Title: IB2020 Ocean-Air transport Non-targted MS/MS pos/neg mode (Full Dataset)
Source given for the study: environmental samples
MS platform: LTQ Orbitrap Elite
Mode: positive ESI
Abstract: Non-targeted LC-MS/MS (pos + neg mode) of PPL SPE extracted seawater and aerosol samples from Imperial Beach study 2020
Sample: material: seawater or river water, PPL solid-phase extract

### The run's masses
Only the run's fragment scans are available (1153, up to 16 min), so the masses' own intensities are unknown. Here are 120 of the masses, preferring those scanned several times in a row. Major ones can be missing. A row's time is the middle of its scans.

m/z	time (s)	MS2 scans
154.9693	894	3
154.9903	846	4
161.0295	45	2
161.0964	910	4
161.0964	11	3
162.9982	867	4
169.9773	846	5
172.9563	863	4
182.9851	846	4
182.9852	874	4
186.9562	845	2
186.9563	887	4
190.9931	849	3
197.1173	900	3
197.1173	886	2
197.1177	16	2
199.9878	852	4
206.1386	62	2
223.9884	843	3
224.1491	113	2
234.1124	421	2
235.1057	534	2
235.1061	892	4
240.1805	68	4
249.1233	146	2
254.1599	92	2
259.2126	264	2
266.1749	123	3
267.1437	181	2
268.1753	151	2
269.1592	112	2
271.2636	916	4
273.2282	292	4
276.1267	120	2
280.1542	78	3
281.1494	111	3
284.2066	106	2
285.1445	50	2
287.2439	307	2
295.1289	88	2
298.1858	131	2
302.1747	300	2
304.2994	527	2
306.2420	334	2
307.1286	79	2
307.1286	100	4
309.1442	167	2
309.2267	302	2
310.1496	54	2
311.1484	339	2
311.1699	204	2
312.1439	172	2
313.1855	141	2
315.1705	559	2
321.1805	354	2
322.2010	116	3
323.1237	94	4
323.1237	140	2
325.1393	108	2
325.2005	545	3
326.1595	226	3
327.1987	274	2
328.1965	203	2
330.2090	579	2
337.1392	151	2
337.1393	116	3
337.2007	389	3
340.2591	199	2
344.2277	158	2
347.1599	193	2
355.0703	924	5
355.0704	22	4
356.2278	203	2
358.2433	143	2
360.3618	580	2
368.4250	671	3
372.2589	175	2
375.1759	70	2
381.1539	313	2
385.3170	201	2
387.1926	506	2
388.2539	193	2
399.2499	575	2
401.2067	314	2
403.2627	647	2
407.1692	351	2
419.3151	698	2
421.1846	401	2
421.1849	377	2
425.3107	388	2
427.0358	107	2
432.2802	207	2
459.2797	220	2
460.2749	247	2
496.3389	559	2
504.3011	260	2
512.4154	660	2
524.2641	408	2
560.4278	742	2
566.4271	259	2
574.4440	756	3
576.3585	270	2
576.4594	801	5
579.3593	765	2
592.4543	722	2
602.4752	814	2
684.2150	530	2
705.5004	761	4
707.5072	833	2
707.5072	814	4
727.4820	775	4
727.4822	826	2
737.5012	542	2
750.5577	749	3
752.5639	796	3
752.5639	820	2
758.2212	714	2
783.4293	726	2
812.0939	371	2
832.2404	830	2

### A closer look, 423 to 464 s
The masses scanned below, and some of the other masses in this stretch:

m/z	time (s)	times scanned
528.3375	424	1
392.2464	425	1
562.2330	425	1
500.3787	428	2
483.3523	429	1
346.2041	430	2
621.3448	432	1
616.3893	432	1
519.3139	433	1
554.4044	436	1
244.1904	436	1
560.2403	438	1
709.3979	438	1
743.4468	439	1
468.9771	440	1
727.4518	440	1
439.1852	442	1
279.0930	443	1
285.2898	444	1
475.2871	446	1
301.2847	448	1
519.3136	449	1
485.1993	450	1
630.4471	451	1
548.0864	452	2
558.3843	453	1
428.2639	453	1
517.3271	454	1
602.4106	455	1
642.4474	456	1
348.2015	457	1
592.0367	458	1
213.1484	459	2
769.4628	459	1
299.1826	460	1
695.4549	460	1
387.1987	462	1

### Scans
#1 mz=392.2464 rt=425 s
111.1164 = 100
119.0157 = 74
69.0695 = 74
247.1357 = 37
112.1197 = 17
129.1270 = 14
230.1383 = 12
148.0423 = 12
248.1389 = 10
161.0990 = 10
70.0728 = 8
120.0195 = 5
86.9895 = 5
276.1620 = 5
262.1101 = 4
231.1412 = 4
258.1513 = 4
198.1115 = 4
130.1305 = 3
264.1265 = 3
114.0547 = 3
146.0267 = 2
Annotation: Tentative composition C19H38NO5S+. (p = 0.65).
Fragment ions:
276.1620 = C13H26NO3S+
247.1357 = C12H23O3S+
230.1383 = C11H20NO4+
161.0990 = C8H17OS+
148.0423 = C5H10NO2S+
129.1270 = C8H17O+
119.0157 = C4H7O2S+
111.1164 = C8H15+
86.9895 = C3H3OS+
69.0695 = C5H9+

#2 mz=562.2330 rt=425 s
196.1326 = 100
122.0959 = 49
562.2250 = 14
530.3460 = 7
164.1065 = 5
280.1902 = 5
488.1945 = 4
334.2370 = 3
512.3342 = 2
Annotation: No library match. Ranked ion formulas (unconfirmed): C21H40NO16+ 0.80. Under C21H40NO16+: fragment formulas: 280.1902 C16H26NO3+, 196.1326 C11H18NO2+, 164.1065 C10H14NO+, 122.0959 C8H12N+.

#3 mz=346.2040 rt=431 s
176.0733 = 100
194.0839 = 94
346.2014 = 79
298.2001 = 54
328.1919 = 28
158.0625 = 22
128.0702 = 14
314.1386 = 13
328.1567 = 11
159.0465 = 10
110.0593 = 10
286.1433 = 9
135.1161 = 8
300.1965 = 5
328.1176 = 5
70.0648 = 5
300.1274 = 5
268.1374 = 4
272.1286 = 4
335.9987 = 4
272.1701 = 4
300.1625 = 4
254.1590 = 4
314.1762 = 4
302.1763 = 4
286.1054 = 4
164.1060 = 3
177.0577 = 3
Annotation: Tentative composition C17H32NO4S+. A better scan would help confirm this. (p = 0.85).
Fragment ions:
346.2014 = precursor
328.1919 = C17H30NO3S+
298.2001 = C16H28NO4+
194.0839 = C7H16NO3S+
176.0733 = C7H14NO2S+
159.0465 = C7H11O2S+
158.0625 = C7H12NOS+
135.1161 = C10H15+
128.0702 = C6H10NO2+
110.0593 = C6H8NO+
70.0648 = C4H8N+

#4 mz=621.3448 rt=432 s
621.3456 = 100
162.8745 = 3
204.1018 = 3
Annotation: The ion is C28H54NaO13+. Another ion of the same compound would help confirm this.

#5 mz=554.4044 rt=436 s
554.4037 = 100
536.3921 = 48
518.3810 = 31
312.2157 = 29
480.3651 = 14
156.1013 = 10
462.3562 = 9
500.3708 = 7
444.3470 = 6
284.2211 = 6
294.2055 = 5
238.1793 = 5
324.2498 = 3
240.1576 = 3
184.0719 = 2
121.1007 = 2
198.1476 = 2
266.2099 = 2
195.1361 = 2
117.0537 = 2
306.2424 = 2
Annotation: Ion C31H56NO7+, likely [M+H]+ of C31H55NO7; structure open. (p = 0.72).
Fragment ions:
554.4037 = precursor
536.3921 = C31H54NO6+
518.3810 = C31H52NO5+
500.3708 = C31H50NO4+
480.3651 = C28H50NO5+
462.3562 = C28H48NO4+
312.2157 = C17H30NO4+
294.2055 = C17H28NO3+
284.2211 = C16H30NO3+
266.2099 = C16H28NO2+
240.1576 = C13H22NO3+
238.1793 = C14H24NO2+
198.1476 = C11H20NO2+
156.1013 = C8H14NO2+
121.1007 = C9H13+

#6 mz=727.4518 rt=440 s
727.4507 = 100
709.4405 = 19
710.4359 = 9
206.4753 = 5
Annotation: Ion C41H63N2O9+, likely [M+H]+ of C41H62N2O9; structure open. A better scan would help confirm this. (p = 0.76).
Fragment ions:
727.4507 = precursor
709.4405 = C41H61N2O8+

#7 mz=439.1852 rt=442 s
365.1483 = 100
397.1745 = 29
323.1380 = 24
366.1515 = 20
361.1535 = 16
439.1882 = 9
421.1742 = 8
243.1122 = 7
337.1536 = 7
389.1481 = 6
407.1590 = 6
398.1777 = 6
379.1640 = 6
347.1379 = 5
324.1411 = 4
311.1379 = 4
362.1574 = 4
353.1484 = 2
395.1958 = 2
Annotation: Ion C24H27N2O6+, likely [M+H]+ of C24H26N2O6; structure open. (p = 0.87).
Fragment ions:
439.1882 = precursor
421.1742 = C24H25N2O5+
407.1590 = C23H23N2O5+
397.1745 = C22H25N2O5+
389.1481 = C23H21N2O4+
379.1640 = C22H23N2O4+
365.1483 = C21H21N2O4+
361.1535 = C22H21N2O3+
347.1379 = C21H19N2O3+
337.1536 = C20H21N2O3+
323.1380 = C19H19N2O3+
243.1122 = C14H15N2O2+

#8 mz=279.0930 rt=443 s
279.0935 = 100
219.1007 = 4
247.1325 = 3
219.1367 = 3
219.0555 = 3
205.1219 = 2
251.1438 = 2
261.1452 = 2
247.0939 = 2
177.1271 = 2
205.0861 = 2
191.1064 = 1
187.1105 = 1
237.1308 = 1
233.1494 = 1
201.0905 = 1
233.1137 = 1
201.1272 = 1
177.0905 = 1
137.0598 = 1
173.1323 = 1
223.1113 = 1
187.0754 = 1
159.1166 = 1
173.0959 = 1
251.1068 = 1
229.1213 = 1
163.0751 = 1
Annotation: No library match. No formula scored well.

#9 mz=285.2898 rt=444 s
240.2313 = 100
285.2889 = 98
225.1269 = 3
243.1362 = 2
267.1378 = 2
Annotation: Tentatively N-[3-(Dimethylamino)propyl]dodecanamide, CCCCCCCCCCCC(=O)NCCCN(C)C or a related isomer (C17H36N2O, [M+H]+). (p = 0.66). Class: Fatty Acyls.
Fragment ions:
285.2889 = precursor
240.2313 = C15H30NO+

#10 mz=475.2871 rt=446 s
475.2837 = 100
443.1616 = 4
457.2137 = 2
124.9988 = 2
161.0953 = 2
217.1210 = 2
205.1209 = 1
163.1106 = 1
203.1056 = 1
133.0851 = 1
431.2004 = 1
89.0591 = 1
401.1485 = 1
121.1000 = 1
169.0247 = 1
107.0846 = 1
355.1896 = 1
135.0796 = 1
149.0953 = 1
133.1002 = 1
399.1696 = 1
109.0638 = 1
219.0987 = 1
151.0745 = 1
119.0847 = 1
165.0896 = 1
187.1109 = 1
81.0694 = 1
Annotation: Ion C22H44NaO9+, likely [M+Na]+ of C22H44O9; structure open. Another ion of the same compound would help confirm this. (p = 0.90).
Fragment ions:
475.2837 = precursor
217.1210 = C14H17O2+
205.1209 = C13H17O2+
203.1056 = C13H15O2+
187.1109 = C13H15O+
165.0896 = C10H13O2+
163.1106 = C11H15O+
161.0953 = C11H13O+
151.0745 = C9H11O2+
149.0953 = C10H13O+
135.0796 = C9H11O+
133.1002 = C10H13+
133.0851 = C6H13O3+
121.1000 = C9H13+
119.0847 = C9H11+
109.0638 = C7H9O+
107.0846 = C8H11+
89.0591 = C4H9O2+
81.0694 = C6H9+

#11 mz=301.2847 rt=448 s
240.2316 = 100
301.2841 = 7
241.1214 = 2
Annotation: Ion C17H37N2O2+, likely [M+H]+ of C17H36N2O2; structure open. (p = 0.86).
Possible structures for C17H36N2O2 [M+H]+ (probability):
0.49 lauramidopropyl dimethylamine oxide, CCCCCCCCCCCC(=O)NCCC[N+](C)(C)[O-]
0.51 none of these
Fragment ions:
301.2841 = precursor
240.2316 = C15H30NO+

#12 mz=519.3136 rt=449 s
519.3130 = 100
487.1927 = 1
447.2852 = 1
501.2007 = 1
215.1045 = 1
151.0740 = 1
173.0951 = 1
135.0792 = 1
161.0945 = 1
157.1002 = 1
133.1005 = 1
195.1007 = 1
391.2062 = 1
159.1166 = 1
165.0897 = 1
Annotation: Ion C24H48NaO10+, likely [M+Na]+ of C24H48O10; structure open. (p = 0.84). Class: Fatty Acyls. Another ion of the same compound would help confirm this.
Fragment ions:
519.3130 = precursor
195.1007 = C11H15O3+
173.0951 = C12H13O+
165.0897 = C10H13O2+
161.0945 = C11H13O+
159.1166 = C12H15+
157.1002 = C12H13+
151.0740 = C9H11O2+
135.0792 = C9H11O+
133.1005 = C10H13+

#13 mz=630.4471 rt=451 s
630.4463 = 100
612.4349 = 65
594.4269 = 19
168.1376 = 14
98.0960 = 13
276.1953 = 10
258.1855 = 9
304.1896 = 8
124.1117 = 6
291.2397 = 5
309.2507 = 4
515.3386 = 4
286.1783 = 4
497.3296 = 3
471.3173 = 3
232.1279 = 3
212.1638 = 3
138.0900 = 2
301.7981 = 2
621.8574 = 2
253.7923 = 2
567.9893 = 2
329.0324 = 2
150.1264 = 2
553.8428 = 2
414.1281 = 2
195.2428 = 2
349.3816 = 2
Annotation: The ion is C36H60N3O6+. (p = 0.93).
Fragment ions:
630.4463 = precursor
612.4349 = C36H58N3O5+
304.1896 = C18H26NO3+
286.1783 = C18H24NO2+
276.1953 = C17H26NO2+
232.1279 = C9H18N3O4+
212.1638 = C12H22NO2+
168.1376 = C10H18NO+
124.1117 = C8H14N+
98.0960 = C6H12N+

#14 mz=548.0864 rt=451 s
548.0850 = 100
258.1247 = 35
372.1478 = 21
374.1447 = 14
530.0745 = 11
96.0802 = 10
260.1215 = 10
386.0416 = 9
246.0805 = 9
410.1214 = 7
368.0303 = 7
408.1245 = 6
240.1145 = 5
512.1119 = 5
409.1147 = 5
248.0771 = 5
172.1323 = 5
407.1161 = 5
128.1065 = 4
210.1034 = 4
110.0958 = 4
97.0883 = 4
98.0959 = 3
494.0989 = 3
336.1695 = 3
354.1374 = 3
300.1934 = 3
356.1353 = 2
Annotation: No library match. No formula scored well. Neutral losses: H2O to 530.0745. Low-mass fragments fit 172.1323 C9H18NO2+, 128.1065 C7H14NO+, 110.0958 C7H12N+, 98.0959 C6H12N+, 96.0802 C6H10N+.

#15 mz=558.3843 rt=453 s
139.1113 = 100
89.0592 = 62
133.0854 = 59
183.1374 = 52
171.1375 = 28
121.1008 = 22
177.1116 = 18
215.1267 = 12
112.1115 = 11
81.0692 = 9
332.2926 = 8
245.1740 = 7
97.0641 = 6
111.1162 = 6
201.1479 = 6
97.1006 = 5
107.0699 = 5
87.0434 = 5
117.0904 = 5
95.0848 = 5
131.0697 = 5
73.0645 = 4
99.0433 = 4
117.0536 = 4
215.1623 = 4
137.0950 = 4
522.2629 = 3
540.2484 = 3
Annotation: Ion C26H56NO11+, likely [M+NH4]+ of C26H52O11; structure open. (p = 0.98). Class: Fatty Acyls.
Possible structures for C26H52O11 [M+NH4]+ (probability):
0.14 COC(=O)CCCCCCCCOCCOCCOCCOCCOCCOCCOCCOCCO (in silico)
0.86 none of these
Fragment ions:
245.1740 = C13H25O4+
215.1267 = C11H19O4+
201.1479 = C11H21O3+
183.1374 = C11H19O2+
177.1116 = C8H17O4+
171.1375 = C10H19O2+
139.1113 = C9H15O+
133.0854 = C6H13O3+
131.0697 = C6H11O3+
121.1008 = C9H13+
117.0904 = C6H13O2+
111.1162 = C8H15+
107.0699 = C4H11O3+
99.0433 = C5H7O2+
97.1006 = C7H13+
97.0641 = C6H9O+
95.0848 = C7H11+
89.0592 = C4H9O2+
87.0434 = C4H7O2+
81.0692 = C6H9+
73.0645 = C4H9O+

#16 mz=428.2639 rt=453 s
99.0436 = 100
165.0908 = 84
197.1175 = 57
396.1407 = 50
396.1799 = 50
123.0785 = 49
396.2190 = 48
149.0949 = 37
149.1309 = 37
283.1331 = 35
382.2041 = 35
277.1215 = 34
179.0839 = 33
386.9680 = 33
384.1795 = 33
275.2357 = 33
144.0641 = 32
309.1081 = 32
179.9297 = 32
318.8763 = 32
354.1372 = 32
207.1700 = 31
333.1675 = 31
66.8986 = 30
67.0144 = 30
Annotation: Tentative composition C22H38NO7+.

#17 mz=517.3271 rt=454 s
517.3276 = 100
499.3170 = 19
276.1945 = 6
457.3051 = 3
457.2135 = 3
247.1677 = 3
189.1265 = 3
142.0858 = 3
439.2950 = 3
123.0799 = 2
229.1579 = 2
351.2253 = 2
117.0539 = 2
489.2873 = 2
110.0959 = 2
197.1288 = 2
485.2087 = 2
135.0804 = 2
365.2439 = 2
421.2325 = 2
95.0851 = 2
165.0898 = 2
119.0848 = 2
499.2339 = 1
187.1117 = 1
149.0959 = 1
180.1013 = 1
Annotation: Ion C29H45N2O6+, likely [M+H]+ of C29H44N2O6; structure open. (p = 0.83).
Fragment ions:
517.3276 = precursor
457.3051 = C27H41N2O4+
439.2950 = C27H39N2O3+
421.2325 = C22H33N2O6+
276.1945 = C17H26NO2+
247.1677 = C16H23O2+
229.1579 = C16H21O+
189.1265 = C13H17O+
187.1117 = C13H15O+
180.1013 = C10H14NO2+
165.0898 = C10H13O2+
149.0959 = C10H13O+
142.0858 = C7H12NO2+
135.0804 = C9H11O+
123.0799 = C8H11O+
119.0848 = C9H11+
117.0539 = C5H9O3+
110.0959 = C7H12N+
95.0851 = C7H11+

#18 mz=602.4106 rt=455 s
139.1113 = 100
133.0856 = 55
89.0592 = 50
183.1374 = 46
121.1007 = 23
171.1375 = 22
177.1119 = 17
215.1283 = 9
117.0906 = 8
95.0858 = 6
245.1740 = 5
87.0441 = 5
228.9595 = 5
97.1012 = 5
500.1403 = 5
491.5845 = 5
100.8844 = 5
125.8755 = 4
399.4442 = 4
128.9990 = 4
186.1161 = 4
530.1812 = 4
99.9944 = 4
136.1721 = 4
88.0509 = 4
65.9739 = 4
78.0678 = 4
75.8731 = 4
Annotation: Ion C28H60NO12+, likely [M+NH4]+ of C28H56O12; structure open. (p = 0.96). Class: Fatty Acyls.
Fragment ions:
245.1740 = C13H25O4+
183.1374 = C11H19O2+
177.1119 = C8H17O4+
171.1375 = C10H19O2+
139.1113 = C9H15O+
133.0856 = C6H13O3+
121.1007 = C9H13+
117.0906 = C6H13O2+
97.1012 = C7H13+
95.0858 = C7H11+
89.0592 = C4H9O2+
87.0441 = C4H7O2+

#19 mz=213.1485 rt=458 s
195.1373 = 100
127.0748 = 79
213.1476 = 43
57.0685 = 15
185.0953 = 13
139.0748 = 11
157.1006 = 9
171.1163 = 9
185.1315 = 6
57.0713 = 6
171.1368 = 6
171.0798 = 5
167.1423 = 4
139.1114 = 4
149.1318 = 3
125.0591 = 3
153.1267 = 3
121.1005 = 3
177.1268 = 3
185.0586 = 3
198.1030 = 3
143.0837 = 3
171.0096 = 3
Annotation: The ion is C12H21O3+. (p = 1.00).
Fragment ions:
213.1476 = precursor
195.1373 = C12H19O2+
171.1368 = C10H19O2+
139.0748 = C8H11O2+
127.0748 = C7H11O2+

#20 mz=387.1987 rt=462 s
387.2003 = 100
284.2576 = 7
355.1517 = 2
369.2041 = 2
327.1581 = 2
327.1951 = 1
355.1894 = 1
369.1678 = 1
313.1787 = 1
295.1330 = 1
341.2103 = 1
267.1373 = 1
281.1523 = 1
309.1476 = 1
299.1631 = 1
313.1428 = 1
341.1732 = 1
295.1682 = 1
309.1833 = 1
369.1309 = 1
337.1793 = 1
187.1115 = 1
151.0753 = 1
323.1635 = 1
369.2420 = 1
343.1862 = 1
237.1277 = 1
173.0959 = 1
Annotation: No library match. No formula scored well.

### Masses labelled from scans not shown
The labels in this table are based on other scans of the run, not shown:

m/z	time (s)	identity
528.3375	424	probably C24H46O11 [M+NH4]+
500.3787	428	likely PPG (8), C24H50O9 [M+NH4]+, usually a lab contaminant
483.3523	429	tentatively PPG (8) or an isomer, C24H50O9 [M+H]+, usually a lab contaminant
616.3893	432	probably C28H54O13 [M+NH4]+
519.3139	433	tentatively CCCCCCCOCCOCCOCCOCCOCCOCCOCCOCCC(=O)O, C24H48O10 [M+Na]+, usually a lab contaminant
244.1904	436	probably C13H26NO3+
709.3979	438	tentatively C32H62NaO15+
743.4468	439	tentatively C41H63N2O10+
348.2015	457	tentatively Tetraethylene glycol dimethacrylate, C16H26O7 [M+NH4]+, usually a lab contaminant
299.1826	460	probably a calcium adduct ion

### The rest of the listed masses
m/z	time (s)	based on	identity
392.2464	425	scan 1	tentatively C19H38NO5S+
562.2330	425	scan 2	unknown
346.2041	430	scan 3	tentatively C17H32NO4S+
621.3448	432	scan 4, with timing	probably [M+Na]+ of the molecule that gives 616.3893 (C28H54O13)
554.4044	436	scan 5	probably C31H55NO7 [M+H]+
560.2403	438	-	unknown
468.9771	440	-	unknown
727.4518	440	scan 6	probably C41H62N2O9 [M+H]+
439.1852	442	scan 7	probably C24H26N2O6 [M+H]+
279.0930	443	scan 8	unknown
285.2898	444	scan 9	tentatively N-[3-(Dimethylamino)propyl]dodecanamide or an isomer, C17H36N2O [M+H]+, usually a lab contaminant
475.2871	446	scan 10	probably C22H44O9 [M+Na]+
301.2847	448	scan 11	probably C17H36N2O2 [M+H]+
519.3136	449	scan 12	probably C24H48O10 [M+Na]+
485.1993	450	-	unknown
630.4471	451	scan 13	C36H60N3O6+
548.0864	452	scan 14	unknown
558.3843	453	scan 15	probably C26H52O11 [M+NH4]+
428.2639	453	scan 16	tentatively C22H38NO7+
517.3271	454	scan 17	probably C29H44N2O6 [M+H]+
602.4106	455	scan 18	probably C28H56O12 [M+NH4]+
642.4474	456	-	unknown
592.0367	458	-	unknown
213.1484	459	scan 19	C12H21O3+
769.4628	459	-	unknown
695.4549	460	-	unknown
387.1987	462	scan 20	unknown

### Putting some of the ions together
- At 432 s, 2 masses probably come from one molecule, C28H54O13: 616.3893 [M+NH4]+ and 621.3448 [M+Na]+.